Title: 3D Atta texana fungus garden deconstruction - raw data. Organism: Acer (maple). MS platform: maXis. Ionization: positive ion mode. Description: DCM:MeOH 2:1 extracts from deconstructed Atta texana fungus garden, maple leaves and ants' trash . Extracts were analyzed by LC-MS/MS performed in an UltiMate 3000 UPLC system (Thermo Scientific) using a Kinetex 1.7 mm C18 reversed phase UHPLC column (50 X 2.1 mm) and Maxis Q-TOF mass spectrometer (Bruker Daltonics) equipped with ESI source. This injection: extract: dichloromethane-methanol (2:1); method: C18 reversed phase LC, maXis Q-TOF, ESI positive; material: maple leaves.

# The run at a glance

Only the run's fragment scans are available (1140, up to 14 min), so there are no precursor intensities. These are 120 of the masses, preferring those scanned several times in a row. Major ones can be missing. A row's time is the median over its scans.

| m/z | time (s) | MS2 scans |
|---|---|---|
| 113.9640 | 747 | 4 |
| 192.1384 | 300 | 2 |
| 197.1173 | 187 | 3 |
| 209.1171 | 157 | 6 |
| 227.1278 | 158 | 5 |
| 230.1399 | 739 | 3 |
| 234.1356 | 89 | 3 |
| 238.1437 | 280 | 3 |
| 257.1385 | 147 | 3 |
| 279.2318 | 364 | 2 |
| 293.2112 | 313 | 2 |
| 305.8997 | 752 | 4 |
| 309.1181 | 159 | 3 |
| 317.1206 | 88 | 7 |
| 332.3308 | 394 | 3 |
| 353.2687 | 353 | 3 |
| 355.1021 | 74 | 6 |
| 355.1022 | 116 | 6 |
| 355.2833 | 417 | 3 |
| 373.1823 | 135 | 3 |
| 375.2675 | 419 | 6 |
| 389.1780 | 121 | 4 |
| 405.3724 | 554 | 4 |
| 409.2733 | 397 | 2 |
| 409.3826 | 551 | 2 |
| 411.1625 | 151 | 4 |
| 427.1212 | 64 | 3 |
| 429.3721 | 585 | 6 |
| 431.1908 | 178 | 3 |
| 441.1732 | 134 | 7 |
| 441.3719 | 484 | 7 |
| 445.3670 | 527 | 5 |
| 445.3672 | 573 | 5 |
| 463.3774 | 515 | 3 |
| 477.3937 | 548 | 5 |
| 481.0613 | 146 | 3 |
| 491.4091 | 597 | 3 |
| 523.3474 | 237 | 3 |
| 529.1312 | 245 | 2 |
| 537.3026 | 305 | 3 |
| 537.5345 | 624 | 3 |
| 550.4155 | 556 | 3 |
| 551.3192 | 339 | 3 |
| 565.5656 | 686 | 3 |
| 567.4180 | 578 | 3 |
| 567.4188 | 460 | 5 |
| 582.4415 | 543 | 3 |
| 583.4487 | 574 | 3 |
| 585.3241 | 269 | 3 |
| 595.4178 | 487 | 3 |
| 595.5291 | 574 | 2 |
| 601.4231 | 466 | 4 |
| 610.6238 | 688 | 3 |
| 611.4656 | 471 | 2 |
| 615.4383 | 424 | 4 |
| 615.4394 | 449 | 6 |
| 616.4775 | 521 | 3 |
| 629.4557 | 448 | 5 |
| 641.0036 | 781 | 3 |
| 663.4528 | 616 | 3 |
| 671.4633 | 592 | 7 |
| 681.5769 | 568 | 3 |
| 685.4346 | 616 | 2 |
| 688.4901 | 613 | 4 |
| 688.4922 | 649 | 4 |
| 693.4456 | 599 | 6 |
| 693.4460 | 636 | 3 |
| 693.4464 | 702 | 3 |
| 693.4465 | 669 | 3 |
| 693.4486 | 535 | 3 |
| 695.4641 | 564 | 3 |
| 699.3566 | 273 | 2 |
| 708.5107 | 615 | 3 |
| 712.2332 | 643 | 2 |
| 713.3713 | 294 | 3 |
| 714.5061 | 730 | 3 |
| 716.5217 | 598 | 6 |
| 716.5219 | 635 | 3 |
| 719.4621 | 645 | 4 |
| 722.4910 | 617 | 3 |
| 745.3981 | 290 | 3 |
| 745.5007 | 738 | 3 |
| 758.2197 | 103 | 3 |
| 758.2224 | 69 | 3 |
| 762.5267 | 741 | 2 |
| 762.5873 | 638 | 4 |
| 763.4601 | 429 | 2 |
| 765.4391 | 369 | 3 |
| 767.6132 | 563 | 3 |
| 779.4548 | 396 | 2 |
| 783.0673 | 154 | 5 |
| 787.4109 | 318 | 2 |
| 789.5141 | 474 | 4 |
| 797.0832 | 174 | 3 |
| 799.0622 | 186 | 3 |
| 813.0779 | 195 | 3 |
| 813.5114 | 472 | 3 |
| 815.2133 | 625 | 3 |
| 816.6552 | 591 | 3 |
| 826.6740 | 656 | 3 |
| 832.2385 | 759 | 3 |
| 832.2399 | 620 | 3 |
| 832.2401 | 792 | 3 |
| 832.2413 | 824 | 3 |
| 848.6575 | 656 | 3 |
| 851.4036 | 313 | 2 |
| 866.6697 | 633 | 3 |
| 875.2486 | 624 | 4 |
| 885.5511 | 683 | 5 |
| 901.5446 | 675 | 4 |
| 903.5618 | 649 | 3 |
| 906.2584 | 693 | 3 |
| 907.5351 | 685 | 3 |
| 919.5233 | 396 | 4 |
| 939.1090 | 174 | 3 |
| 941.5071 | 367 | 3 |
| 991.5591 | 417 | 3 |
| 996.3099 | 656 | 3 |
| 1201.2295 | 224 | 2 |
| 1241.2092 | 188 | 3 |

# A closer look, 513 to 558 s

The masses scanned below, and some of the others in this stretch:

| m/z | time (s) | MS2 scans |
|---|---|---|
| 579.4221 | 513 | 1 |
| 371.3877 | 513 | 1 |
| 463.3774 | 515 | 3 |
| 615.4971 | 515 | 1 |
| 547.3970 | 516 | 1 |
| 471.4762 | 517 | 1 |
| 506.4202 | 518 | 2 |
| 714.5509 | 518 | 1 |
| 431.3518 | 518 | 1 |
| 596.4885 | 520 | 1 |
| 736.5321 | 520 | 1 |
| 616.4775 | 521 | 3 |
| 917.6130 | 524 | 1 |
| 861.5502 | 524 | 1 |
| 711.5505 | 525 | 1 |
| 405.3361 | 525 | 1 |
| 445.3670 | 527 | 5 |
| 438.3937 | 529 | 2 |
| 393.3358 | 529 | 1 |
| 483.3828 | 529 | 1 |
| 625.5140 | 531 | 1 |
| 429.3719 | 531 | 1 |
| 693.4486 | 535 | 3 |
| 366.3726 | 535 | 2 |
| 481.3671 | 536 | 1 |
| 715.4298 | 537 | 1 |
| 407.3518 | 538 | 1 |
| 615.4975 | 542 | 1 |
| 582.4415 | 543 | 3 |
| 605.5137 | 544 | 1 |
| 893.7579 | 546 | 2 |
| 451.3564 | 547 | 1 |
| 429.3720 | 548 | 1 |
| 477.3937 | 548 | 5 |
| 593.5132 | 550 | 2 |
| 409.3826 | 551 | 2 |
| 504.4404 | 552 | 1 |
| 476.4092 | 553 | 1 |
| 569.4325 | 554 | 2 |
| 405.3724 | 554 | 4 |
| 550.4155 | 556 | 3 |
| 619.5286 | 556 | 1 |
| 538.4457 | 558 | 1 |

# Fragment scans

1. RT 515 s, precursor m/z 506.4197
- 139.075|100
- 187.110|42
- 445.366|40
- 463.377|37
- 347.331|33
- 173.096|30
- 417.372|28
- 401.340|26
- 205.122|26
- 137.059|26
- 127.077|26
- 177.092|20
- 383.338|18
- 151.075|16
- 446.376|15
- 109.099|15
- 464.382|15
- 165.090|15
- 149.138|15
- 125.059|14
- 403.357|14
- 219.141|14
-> Ion formula probably C31H56NO4+. Estimated probability 0.57.
Peaks: 137.059 = C8H9O2+; 139.075 = C8H11O2+; 151.075 = C9H11O2+; 165.090 = C10H13O2+; 173.096 = C12H13O+; 177.092 = C11H13O2+; 205.122 = C13H17O2+; 347.331 = C24H43O+; 403.357 = C27H47O2+; 417.372 = C28H49O2+ (C3H7NO2 lost); 445.366 = C29H49O3+ (C2H7NO lost); 446.376 = C29H50O3+•; 463.377 = C29H51O4+ (C2H5N lost)

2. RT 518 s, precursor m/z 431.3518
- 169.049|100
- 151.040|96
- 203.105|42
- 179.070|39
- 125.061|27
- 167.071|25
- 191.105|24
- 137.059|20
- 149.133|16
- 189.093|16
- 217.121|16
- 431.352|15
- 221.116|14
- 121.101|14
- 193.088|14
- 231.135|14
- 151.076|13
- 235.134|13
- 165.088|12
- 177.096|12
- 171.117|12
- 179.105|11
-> Ion formula probably C28H47O3+.

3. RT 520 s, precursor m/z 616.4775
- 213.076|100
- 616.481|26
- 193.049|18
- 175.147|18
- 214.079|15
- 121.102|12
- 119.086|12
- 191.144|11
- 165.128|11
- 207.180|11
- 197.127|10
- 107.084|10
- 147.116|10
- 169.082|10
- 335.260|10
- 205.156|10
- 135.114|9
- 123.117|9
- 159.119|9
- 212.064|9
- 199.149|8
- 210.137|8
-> Reads as siloxane background ion. A better scan would help confirm this. Estimated probability 0.93.

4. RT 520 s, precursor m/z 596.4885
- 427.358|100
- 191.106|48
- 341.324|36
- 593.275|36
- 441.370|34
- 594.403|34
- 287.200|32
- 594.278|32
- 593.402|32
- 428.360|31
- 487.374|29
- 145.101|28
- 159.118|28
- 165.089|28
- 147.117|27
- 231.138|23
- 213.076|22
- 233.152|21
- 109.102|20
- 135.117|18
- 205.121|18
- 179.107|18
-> Low-mass fragments fit 159.118 C12H15+, 147.117 C11H15+, 145.101 C11H13+, 135.117 C10H15+, 109.102 C8H13+. No formula scored well. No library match.

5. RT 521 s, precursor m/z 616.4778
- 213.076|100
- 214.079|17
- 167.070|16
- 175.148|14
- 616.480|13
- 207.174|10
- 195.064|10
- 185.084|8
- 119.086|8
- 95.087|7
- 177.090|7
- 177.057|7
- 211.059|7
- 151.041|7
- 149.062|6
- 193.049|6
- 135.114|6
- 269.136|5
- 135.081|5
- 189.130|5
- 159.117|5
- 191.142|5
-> Reads as siloxane background ion. A better scan would help confirm this. Estimated probability 0.93.

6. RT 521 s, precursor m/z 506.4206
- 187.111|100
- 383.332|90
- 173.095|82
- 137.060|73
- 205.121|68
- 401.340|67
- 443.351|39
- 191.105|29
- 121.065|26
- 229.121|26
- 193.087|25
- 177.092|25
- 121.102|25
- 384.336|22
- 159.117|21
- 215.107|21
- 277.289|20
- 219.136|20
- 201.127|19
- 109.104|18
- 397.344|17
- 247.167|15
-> Likely formula C31H52O4 ([M+NH4]+, ion C31H56NO4+). Estimated probability 0.74.
Peaks: 121.065 = C8H9O+; 121.102 = C9H13+; 137.060 = C8H9O2+; 159.117 = C12H15+; 173.095 = C12H13O+; 177.092 = C11H13O2+; 187.111 = C13H15O+; 193.087 = C11H13O3+; 201.127 = C14H17O+; 215.107 = C14H15O2+; 277.289 = C20H37+; 401.340 = C27H45O2+; 443.351 = C29H47O3+

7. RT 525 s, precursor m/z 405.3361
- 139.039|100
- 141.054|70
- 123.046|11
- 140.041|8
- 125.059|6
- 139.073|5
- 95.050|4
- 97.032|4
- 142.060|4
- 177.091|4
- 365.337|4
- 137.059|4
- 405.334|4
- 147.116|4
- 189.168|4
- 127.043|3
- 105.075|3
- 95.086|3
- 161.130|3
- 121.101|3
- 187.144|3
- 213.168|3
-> Ion formula probably C26H45O3+. Estimated probability 0.81.
Peaks: 95.050 = C6H7O+; 125.059 = C7H9O2+; 139.039 = C7H7O3+; 141.054 = C7H9O3+; 405.334 = C26H45O3+ precursor

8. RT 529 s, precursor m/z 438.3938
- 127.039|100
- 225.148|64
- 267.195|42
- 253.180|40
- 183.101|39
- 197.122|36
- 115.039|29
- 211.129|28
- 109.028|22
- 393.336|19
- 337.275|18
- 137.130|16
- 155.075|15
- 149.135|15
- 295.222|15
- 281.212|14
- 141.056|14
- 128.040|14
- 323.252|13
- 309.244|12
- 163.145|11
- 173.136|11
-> Ion formula probably C27H52NO3+. A better scan would help confirm this. Estimated probability 0.81.
Peaks: 109.028 = C6H5O2+; 115.039 = C5H7O3+; 127.039 = C6H7O3+; 225.148 = C13H21O3+; 253.180 = C15H25O3+; 267.195 = C16H27O3+; 281.212 = C17H29O3+; 309.244 = C19H33O3+; 337.275 = C21H37O3+; 393.336 = C25H45O3+ (C2H7N lost)

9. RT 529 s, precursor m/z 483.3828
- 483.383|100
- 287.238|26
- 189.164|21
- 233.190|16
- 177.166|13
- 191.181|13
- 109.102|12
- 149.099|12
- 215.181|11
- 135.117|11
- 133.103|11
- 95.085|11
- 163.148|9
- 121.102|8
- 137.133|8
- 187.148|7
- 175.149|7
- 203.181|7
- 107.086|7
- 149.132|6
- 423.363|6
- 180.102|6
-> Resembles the [M+H-H2O]+ spectrum of 4,5,9,9,13,20,20-heptamethyl-24-oxahexacyclo[17.3.2.0<1,18>.0<4,17>.0<5,14>.0< 8,13>]tetracos-10-yl acetate (CC(=O)OC1CCC2(C)C(CCC3(C)C2CCC2C4C5OCC4(CCC5(C)C)CCC23C)C1(C)C, m/z 467.3884); the precursor differs by +O. Ion formula C32H51O3+. The link is tentative.
Peaks: 95.085 = C7H11+; 107.086 = C8H11+; 109.102 = C8H13+; 121.102 = C9H13+; 135.117 = C10H15+; 137.133 = C10H17+; 149.132 = C11H17+; 163.148 = C12H19+; 187.148 = C14H19+; 189.164 = C14H21+; 215.181 = C16H23+; 233.190 = C16H25O+; 287.238 = C20H31O+; 423.363 = C30H47O+ (C2H4O2 lost); 483.383 = C32H51O3+ precursor

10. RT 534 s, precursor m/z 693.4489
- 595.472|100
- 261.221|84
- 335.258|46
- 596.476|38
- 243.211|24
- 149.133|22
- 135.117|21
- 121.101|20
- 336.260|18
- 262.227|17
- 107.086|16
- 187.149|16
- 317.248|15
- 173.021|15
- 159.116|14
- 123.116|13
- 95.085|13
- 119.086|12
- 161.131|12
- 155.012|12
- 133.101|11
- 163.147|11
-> Likely the lipid PA 36:6 (C39H65O8P, [M+H]+). Estimated probability 0.73.
Peaks: 95.085 = C7H11+; 107.086 = C8H11+; 119.086 = C9H11+; 121.101 = C9H13+; 133.101 = C10H13+; 135.117 = C10H15+; 149.133 = C11H17+; 173.021 = C3H10O6P+; 243.211 = C18H27+; 261.221 = C18H29O+; 317.248 = C21H33O2+; 335.258 = C21H35O3+; 595.472 = C39H63O4+ (H3PO4 lost)

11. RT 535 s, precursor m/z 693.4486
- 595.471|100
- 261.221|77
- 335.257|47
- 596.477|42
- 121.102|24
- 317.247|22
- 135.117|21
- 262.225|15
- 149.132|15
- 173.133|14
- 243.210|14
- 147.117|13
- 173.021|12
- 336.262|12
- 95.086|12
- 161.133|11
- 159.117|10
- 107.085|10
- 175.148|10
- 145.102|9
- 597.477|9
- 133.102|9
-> Likely the lipid PA 36:6 (C39H65O8P, [M+H]+). Estimated probability 0.74.
Peaks: 95.086 = C7H11+; 107.085 = C8H11+; 121.102 = C9H13+; 133.102 = C10H13+; 135.117 = C10H15+; 145.102 = C11H13+; 147.117 = C11H15+; 149.132 = C11H17+; 159.117 = C12H15+; 161.133 = C12H17+; 173.021 = C3H10O6P+; 173.133 = C13H17+; 175.148 = C13H19+; 243.210 = C18H27+; 261.221 = C18H29O+; 317.247 = C21H33O2+; 335.257 = C21H35O3+; 595.471 = C39H63O4+ (H3PO4 lost)

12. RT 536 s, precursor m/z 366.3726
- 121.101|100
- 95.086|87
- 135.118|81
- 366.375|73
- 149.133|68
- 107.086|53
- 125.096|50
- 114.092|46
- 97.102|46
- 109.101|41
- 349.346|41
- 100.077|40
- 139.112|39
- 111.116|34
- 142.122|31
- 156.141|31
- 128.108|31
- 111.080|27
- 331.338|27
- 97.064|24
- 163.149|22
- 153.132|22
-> Tentatively the lipid FA 24:1 amide (C24H47NO, [M+H]+). Estimated probability 0.52.
Peaks: 95.086 = C7H11+; 97.064 = C6H9O+; 97.102 = C7H13+; 107.086 = C8H11+; 109.101 = C8H13+; 111.080 = C7H11O+; 111.116 = C8H15+; 114.092 = C6H12NO+; 121.101 = C9H13+; 125.096 = C8H13O+; 128.108 = C7H14NO+; 135.118 = C10H15+; 139.112 = C9H15O+; 142.122 = C8H16NO+; 149.133 = C11H17+; 163.149 = C12H19+; 331.338 = C24H43+ (H2O + NH3 lost); 349.346 = C24H45O+ (NH3 lost); 366.375 = C24H48NO+ precursor

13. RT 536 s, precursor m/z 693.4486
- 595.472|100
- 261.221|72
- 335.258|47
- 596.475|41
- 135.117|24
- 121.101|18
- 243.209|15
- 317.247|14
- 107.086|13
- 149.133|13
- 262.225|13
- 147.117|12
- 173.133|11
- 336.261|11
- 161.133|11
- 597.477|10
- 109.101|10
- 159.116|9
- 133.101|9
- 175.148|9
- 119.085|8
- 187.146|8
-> Likely the lipid PA 36:6 (C39H65O8P, [M+H]+). Estimated probability 0.74.
Peaks: 107.086 = C8H11+; 109.101 = C8H13+; 119.085 = C9H11+; 121.101 = C9H13+; 133.101 = C10H13+; 135.117 = C10H15+; 147.117 = C11H15+; 149.133 = C11H17+; 159.116 = C12H15+; 161.133 = C12H17+; 173.133 = C13H17+; 175.148 = C13H19+; 261.221 = C18H29O+; 317.247 = C21H33O2+; 335.258 = C21H35O3+; 595.472 = C39H63O4+ (H3PO4 lost)

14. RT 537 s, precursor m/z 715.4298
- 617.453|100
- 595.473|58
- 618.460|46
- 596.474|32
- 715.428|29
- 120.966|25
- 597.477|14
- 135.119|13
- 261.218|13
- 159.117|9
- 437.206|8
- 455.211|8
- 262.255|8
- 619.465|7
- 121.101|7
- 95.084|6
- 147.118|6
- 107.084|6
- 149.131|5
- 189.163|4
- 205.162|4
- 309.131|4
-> Comes out with scan 10, and the two masses fit one molecule, C39H65O8P, as [M+H]+ there and [M+Na]+ here. That would make the ion C39H65NaO8P+.
Peaks: 121.101 = C9H13+; 159.117 = C12H15+; 189.163 = C14H21+; 261.218 = C16H30NaO+; 437.206 = C21H35NaO6P+; 595.473 = C37H64NaO4+; 617.453 = C39H62NaO4+ (H3PO4 lost); 618.460 = C39H63NaO4+•; 715.428 = C39H65NaO8P+ precursor

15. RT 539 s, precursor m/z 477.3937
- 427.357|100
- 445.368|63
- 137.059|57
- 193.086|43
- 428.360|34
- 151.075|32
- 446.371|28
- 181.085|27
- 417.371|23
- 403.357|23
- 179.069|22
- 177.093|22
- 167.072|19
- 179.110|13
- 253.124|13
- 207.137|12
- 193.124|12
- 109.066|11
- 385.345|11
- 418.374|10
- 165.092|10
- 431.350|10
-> Likely formula C30H52O4 ([M+H]+, ion C30H53O4+). A better scan would help confirm this. Estimated probability 0.79.
Peaks: 137.059 = C8H9O2+; 151.075 = C9H11O2+; 181.085 = C10H13O3+; 193.086 = C11H13O3+; 385.345 = C27H45O+ (C3H8O3 lost); 403.357 = C27H47O2+ (C3H6O2 lost); 417.371 = C28H49O2+ (C2H4O2 lost); 427.357 = C29H47O2+; 445.368 = C29H49O3+ (CH4O lost)

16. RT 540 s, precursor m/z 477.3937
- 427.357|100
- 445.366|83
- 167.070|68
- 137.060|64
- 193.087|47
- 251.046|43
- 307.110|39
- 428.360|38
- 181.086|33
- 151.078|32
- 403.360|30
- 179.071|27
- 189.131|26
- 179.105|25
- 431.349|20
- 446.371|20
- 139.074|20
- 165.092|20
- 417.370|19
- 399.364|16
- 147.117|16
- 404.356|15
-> Composition C30H53O4+; not identified further. A better scan would help confirm this.

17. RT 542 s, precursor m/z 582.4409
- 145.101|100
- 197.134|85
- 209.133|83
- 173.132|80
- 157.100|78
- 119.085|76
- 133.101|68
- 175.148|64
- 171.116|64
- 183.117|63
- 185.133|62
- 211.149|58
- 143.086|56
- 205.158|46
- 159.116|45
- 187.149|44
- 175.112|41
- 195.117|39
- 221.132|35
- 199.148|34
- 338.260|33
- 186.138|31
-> Low-mass fragments fit 173.132 C13H17+, 171.116 C13H15+, 159.116 C12H15+, 145.101 C11H13+, 143.086 C11H11+, 133.101 C10H13+, 119.085 C9H11+. Formula candidates: C39H56N3O+, score 0.12. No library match.

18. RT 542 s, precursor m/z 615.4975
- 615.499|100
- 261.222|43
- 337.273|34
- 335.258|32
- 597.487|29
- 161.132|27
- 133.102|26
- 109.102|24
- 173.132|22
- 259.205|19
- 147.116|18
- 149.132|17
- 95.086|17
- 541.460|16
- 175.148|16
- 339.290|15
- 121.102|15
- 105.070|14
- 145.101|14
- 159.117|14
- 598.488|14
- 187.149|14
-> Ion formula probably C39H67O5+.
Peaks: 95.086 = C7H11+; 105.070 = C8H9+; 109.102 = C8H13+; 121.102 = C9H13+; 145.101 = C11H13+; 149.132 = C11H17+; 159.117 = C12H15+; 161.132 = C12H17+; 173.132 = C13H17+; 175.148 = C13H19+; 187.149 = C14H19+; 259.205 = C18H27O+; 261.222 = C18H29O+; 335.258 = C21H35O3+; 337.273 = C21H37O3+; 339.290 = C21H39O3+; 541.460 = C36H61O3+ (C3H6O2 lost); 597.487 = C39H65O4+ (H2O lost); 615.499 = C39H67O5+ precursor

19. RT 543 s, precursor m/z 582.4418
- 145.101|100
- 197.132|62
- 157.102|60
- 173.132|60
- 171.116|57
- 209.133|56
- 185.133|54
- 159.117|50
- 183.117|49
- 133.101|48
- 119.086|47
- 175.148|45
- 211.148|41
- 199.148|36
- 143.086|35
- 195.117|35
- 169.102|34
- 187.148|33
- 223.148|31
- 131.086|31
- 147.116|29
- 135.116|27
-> Low-mass fragments fit 173.132 C13H17+, 171.116 C13H15+, 169.102 C13H13+, 159.117 C12H15+, 157.102 C12H13+, 147.116 C11H15+, 145.101 C11H13+, 143.086 C11H11+, 135.116 C10H15+, 133.101 C10H13+, 131.086 C10H11+, 119.086 C9H11+. Formula candidates: C37H61NO2P+, score 0.10. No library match.

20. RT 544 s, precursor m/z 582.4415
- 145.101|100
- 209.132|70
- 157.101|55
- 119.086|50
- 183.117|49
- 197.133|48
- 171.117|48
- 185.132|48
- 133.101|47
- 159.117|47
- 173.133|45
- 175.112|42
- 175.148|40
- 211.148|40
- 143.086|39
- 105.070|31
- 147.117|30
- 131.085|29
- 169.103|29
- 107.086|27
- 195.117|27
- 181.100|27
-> Low-mass fragments fit 173.133 C13H17+, 171.117 C13H15+, 159.117 C12H15+, 157.101 C12H13+, 147.117 C11H15+, 145.101 C11H13+, 143.086 C11H11+, 133.101 C10H13+, 131.085 C10H11+, 119.086 C9H11+, 107.086 C8H11+, 105.070 C8H9+. Formula candidates: C39H56N3O+, score 0.14. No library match.

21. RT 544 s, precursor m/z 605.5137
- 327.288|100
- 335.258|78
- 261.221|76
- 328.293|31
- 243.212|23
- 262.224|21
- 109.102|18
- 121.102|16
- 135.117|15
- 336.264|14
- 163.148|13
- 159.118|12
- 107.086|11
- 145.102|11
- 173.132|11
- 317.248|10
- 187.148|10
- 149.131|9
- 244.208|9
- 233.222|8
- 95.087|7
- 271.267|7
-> Likely formula C38H68O5 ([M+H]+, ion C38H69O5+). Estimated probability 0.98.
Peaks: 107.086 = C8H11+; 109.102 = C8H13+; 121.102 = C9H13+; 135.117 = C10H15+; 145.102 = C11H13+; 159.118 = C12H15+; 163.148 = C12H19+; 187.148 = C14H19+; 243.212 = C18H27+; 261.221 = C18H29O+; 317.248 = C21H33O2+; 327.288 = C20H39O3+; 335.258 = C21H35O3+

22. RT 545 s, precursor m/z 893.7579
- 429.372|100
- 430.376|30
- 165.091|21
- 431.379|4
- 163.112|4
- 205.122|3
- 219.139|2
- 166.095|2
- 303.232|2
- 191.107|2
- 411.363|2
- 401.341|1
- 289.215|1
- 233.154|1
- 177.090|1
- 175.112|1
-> Composition C58H101O6+; not identified further. Estimated probability 0.97.
Peaks: 165.091 = C10H13O2+; 429.372 = C29H49O2+

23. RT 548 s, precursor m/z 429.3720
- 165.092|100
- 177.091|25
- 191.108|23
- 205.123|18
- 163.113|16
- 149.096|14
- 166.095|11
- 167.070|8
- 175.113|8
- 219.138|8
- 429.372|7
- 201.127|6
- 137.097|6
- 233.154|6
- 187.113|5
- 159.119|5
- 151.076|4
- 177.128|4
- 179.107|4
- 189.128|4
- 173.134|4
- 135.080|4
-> Ion formula probably C29H49O2+. Estimated probability 0.58.
Peaks: 137.097 = C9H13O+; 149.096 = C10H13O+; 151.076 = C9H11O2+; 163.113 = C11H15O+; 165.092 = C10H13O2+; 177.091 = C11H13O2+; 177.128 = C12H17O+; 187.113 = C13H15O+; 191.108 = C12H15O2+; 201.127 = C14H17O+; 205.123 = C13H17O2+; 219.138 = C14H19O2+; 233.154 = C15H21O2+; 429.372 = C29H49O2+ precursor

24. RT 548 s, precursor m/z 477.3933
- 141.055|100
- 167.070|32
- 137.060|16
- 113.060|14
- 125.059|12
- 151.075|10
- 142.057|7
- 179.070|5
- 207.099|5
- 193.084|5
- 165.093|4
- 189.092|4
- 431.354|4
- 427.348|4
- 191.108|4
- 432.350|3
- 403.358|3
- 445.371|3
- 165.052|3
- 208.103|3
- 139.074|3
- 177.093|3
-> Likely formula C30H52O4 ([M+H]+, ion C30H53O4+). Estimated probability 0.82.
Peaks: 113.060 = C6H9O2+; 125.059 = C7H9O2+; 137.060 = C8H9O2+; 141.055 = C7H9O3+; 151.075 = C9H11O2+; 167.070 = C9H11O3+; 179.070 = C10H11O3+; 431.354 = C28H47O3+ (C2H6O lost)

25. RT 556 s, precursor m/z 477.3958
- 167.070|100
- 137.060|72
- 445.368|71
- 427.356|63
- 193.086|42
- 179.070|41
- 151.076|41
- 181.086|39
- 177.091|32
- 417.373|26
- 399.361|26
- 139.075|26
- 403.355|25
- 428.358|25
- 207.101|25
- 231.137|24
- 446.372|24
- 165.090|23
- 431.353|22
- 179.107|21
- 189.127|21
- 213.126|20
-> Likely formula C30H52O4 ([M+H]+, ion C30H53O4+). Estimated probability 0.89.
Candidates for C30H52O4 [M+H]+, with the chance of each: COC12OC(C)(CCCC(C)CCCC(C)CCCC(C)C)CCC1=C(C)C(=O)C1(C)OC12C (in silico), p=0.08; CC(=O)C1(O)C(C)=C(C)C(=O)C12CCC(C)(CCCC(C)CCCCC(C)CCCC(C)C)O2 (in silico), p=0.03; not listed, p=0.89
Peaks: 137.060 = C8H9O2+; 139.075 = C8H11O2+; 151.076 = C9H11O2+; 165.090 = C10H13O2+; 167.070 = C9H11O3+; 177.091 = C11H13O2+; 179.070 = C10H11O3+; 179.107 = C11H15O2+; 181.086 = C10H13O3+; 193.086 = C11H13O3+; 207.101 = C12H15O3+; 231.137 = C15H19O2+; 399.361 = C28H47O+ (C2H6O3 lost); 417.373 = C28H49O2+ (C2H4O2 lost); 427.356 = C29H47O2+; 431.353 = C28H47O3+ (C2H6O lost); 445.368 = C29H49O3+ (CH4O lost)

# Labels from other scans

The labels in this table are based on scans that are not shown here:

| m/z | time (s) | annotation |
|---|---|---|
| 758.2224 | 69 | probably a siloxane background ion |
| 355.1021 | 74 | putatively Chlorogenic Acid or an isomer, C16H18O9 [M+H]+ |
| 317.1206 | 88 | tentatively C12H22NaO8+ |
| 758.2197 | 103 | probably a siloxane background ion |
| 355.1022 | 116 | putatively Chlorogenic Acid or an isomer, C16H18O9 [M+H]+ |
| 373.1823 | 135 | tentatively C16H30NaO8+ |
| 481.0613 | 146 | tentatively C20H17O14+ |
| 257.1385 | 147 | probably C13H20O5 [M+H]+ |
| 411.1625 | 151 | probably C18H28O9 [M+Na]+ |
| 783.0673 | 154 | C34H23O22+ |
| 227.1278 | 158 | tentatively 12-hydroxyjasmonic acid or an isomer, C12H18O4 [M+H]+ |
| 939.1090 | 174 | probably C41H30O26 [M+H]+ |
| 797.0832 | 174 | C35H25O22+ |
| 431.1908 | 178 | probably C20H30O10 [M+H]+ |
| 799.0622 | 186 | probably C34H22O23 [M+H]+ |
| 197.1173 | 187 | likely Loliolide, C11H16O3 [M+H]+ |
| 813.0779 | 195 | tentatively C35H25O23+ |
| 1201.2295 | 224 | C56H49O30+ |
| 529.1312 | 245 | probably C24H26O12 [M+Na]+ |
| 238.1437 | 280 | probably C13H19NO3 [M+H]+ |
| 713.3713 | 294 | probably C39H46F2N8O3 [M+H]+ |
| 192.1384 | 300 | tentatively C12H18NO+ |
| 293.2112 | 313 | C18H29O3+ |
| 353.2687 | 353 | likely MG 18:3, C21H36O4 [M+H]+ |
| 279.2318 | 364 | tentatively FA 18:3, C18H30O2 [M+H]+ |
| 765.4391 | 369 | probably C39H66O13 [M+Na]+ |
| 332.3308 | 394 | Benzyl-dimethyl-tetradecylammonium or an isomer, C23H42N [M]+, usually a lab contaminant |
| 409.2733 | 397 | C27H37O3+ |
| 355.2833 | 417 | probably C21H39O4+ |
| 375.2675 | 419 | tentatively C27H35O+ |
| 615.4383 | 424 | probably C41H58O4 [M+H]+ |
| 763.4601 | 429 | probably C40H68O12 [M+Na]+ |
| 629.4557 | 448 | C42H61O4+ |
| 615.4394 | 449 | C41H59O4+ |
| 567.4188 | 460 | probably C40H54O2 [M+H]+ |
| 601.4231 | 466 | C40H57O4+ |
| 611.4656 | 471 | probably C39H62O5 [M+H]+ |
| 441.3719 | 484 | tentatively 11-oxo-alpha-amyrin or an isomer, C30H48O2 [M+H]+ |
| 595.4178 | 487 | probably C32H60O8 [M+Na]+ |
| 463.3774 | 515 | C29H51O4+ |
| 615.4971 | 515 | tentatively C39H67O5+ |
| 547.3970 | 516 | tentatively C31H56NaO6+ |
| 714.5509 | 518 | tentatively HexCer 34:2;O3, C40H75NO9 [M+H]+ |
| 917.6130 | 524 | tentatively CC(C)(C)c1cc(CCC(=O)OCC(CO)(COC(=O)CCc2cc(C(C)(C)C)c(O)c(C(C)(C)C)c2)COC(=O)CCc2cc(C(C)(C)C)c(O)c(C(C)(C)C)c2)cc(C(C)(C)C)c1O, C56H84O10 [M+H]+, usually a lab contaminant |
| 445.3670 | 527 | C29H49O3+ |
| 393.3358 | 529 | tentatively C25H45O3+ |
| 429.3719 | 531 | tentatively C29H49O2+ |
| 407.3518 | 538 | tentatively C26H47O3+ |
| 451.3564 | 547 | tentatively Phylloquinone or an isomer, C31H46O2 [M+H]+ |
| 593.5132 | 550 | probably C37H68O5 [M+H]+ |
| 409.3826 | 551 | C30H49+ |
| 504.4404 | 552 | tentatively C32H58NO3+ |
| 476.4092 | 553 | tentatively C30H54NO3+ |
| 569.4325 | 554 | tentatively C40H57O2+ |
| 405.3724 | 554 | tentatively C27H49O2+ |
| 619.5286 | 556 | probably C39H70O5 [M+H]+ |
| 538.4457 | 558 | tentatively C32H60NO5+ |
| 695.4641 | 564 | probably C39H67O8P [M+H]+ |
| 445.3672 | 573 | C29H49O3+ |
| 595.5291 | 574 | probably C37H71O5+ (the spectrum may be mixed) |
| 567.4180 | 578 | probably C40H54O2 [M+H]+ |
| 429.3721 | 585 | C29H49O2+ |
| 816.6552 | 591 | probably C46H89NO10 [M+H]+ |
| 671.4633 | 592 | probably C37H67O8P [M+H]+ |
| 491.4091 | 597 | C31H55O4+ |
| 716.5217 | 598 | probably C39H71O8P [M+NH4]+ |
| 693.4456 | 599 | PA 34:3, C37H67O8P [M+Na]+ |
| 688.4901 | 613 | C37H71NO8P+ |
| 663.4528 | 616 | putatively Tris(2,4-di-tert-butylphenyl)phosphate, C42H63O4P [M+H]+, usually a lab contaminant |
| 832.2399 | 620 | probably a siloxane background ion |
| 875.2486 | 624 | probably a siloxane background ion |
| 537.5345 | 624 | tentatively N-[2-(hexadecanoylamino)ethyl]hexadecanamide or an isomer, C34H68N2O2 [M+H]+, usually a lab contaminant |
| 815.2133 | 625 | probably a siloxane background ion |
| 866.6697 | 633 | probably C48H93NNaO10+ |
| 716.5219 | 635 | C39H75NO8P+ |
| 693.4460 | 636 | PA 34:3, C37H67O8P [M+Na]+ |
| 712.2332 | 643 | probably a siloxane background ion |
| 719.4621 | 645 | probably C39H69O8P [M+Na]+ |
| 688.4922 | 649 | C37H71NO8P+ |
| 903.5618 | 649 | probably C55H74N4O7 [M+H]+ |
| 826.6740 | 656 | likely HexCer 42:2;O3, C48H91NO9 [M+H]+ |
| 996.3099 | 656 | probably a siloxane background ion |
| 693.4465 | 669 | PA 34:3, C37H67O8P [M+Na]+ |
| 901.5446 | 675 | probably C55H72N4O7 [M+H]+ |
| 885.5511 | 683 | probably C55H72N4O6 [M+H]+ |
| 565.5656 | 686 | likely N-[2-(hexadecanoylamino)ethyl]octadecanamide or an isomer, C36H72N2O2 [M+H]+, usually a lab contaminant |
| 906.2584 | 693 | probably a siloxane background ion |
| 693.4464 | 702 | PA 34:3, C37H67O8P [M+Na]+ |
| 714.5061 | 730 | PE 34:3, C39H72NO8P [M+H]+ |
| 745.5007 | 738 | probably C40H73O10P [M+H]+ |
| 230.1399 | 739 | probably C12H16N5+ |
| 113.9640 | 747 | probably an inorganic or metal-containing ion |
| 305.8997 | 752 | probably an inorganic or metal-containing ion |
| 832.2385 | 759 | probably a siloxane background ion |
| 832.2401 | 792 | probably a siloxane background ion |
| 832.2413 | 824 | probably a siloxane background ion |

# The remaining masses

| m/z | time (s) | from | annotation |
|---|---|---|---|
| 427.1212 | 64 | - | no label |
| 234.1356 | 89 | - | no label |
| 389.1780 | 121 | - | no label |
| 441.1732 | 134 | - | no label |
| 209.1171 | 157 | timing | probably [M+H-H2O]+ of the molecule that gives 227.1278 (tentatively 12-hydroxyjasmonic acid or an isomer) |
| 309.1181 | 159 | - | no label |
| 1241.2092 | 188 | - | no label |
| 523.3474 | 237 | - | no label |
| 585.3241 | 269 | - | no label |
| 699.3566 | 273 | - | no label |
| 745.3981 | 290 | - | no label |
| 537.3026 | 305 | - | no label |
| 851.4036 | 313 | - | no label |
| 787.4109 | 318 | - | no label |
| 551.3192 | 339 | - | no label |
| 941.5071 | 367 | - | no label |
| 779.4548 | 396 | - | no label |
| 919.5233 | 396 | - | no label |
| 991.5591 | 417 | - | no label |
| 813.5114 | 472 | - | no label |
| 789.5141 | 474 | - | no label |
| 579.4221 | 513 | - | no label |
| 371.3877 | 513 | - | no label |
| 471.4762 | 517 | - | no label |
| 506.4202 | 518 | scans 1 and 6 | probably C31H52O4 [M+NH4]+ |
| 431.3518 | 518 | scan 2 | tentatively C28H47O3+ |
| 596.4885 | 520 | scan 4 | no label |
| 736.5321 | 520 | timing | probably [M+Na]+ of the molecule that gives 714.5509 (tentatively HexCer 34:2;O3) |
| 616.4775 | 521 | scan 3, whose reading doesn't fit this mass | no label |
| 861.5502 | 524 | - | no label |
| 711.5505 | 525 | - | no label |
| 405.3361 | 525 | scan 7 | tentatively C26H45O3+ |
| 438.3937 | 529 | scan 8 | tentatively C27H52NO3+ |
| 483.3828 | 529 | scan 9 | C32H51O3+ |
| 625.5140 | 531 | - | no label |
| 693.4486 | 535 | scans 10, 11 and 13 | likely PA 36:6, C39H65O8P [M+H]+ |
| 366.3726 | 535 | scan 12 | tentatively FA 24:1 amide, C24H47NO [M+H]+, usually a lab contaminant |
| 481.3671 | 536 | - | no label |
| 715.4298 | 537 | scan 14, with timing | probably [M+Na]+ of the molecule that gives 693.4486 (likely PA 36:6) |
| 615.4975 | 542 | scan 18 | tentatively C39H67O5+ |
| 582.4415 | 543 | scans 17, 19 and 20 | no label |
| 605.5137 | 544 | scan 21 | probably C38H68O5 [M+H]+ |
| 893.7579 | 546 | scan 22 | C58H101O6+ |
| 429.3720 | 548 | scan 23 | tentatively C29H49O2+ |
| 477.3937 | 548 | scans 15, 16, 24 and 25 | probably C30H52O4 [M+H]+ |
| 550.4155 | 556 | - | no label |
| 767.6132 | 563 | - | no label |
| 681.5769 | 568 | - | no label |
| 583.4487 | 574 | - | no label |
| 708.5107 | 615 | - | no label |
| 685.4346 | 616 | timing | probably [M+Na]+ of the molecule that gives 663.4528 (putatively Tris(2,4-di-tert-butylphenyl)phosphate), usually a lab contaminant |
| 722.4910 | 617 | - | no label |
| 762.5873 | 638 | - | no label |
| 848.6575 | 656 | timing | probably [M+Na]+ of the molecule that gives 826.6740 (likely HexCer 42:2;O3) |
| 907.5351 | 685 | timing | probably [M+Na]+ of the molecule that gives 885.5511 (C55H72N4O6) |
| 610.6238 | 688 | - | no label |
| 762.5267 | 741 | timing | probably [M+NH4]+ of the molecule that gives 745.5007 (C40H73O10P) |
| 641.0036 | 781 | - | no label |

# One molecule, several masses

- At 158 s, 2 masses probably come from one molecule, tentatively 12-hydroxyjasmonic acid or an isomer (C12H18O4): 227.1278 [M+H]+ and 209.1171 [M+H-H2O]+.
- At 518 s, 2 masses probably come from one molecule, tentatively HexCer 34:2;O3 (C40H75NO9): 714.5509 [M+H]+ and 736.5321 [M+Na]+.
- At 535 s, 2 masses probably come from one molecule, likely PA 36:6 (C39H65O8P): 693.4486 [M+H]+ and 715.4298 [M+Na]+.
- At 616 s, 2 masses probably come from one molecule, putatively Tris(2,4-di-tert-butylphenyl)phosphate (C42H63O4P), usually a lab contaminant: 663.4528 [M+H]+ and 685.4346 [M+Na]+.
- At 656 s, 2 masses probably come from one molecule, likely HexCer 42:2;O3 (C48H91NO9): 826.6740 [M+H]+ and 848.6575 [M+Na]+.
- At 683 s, 2 masses probably come from one molecule, C55H72N4O6: 885.5511 [M+H]+ and 907.5351 [M+Na]+.
- At 738 s, 2 masses probably come from one molecule, C40H73O10P: 745.5007 [M+H]+ and 762.5267 [M+NH4]+.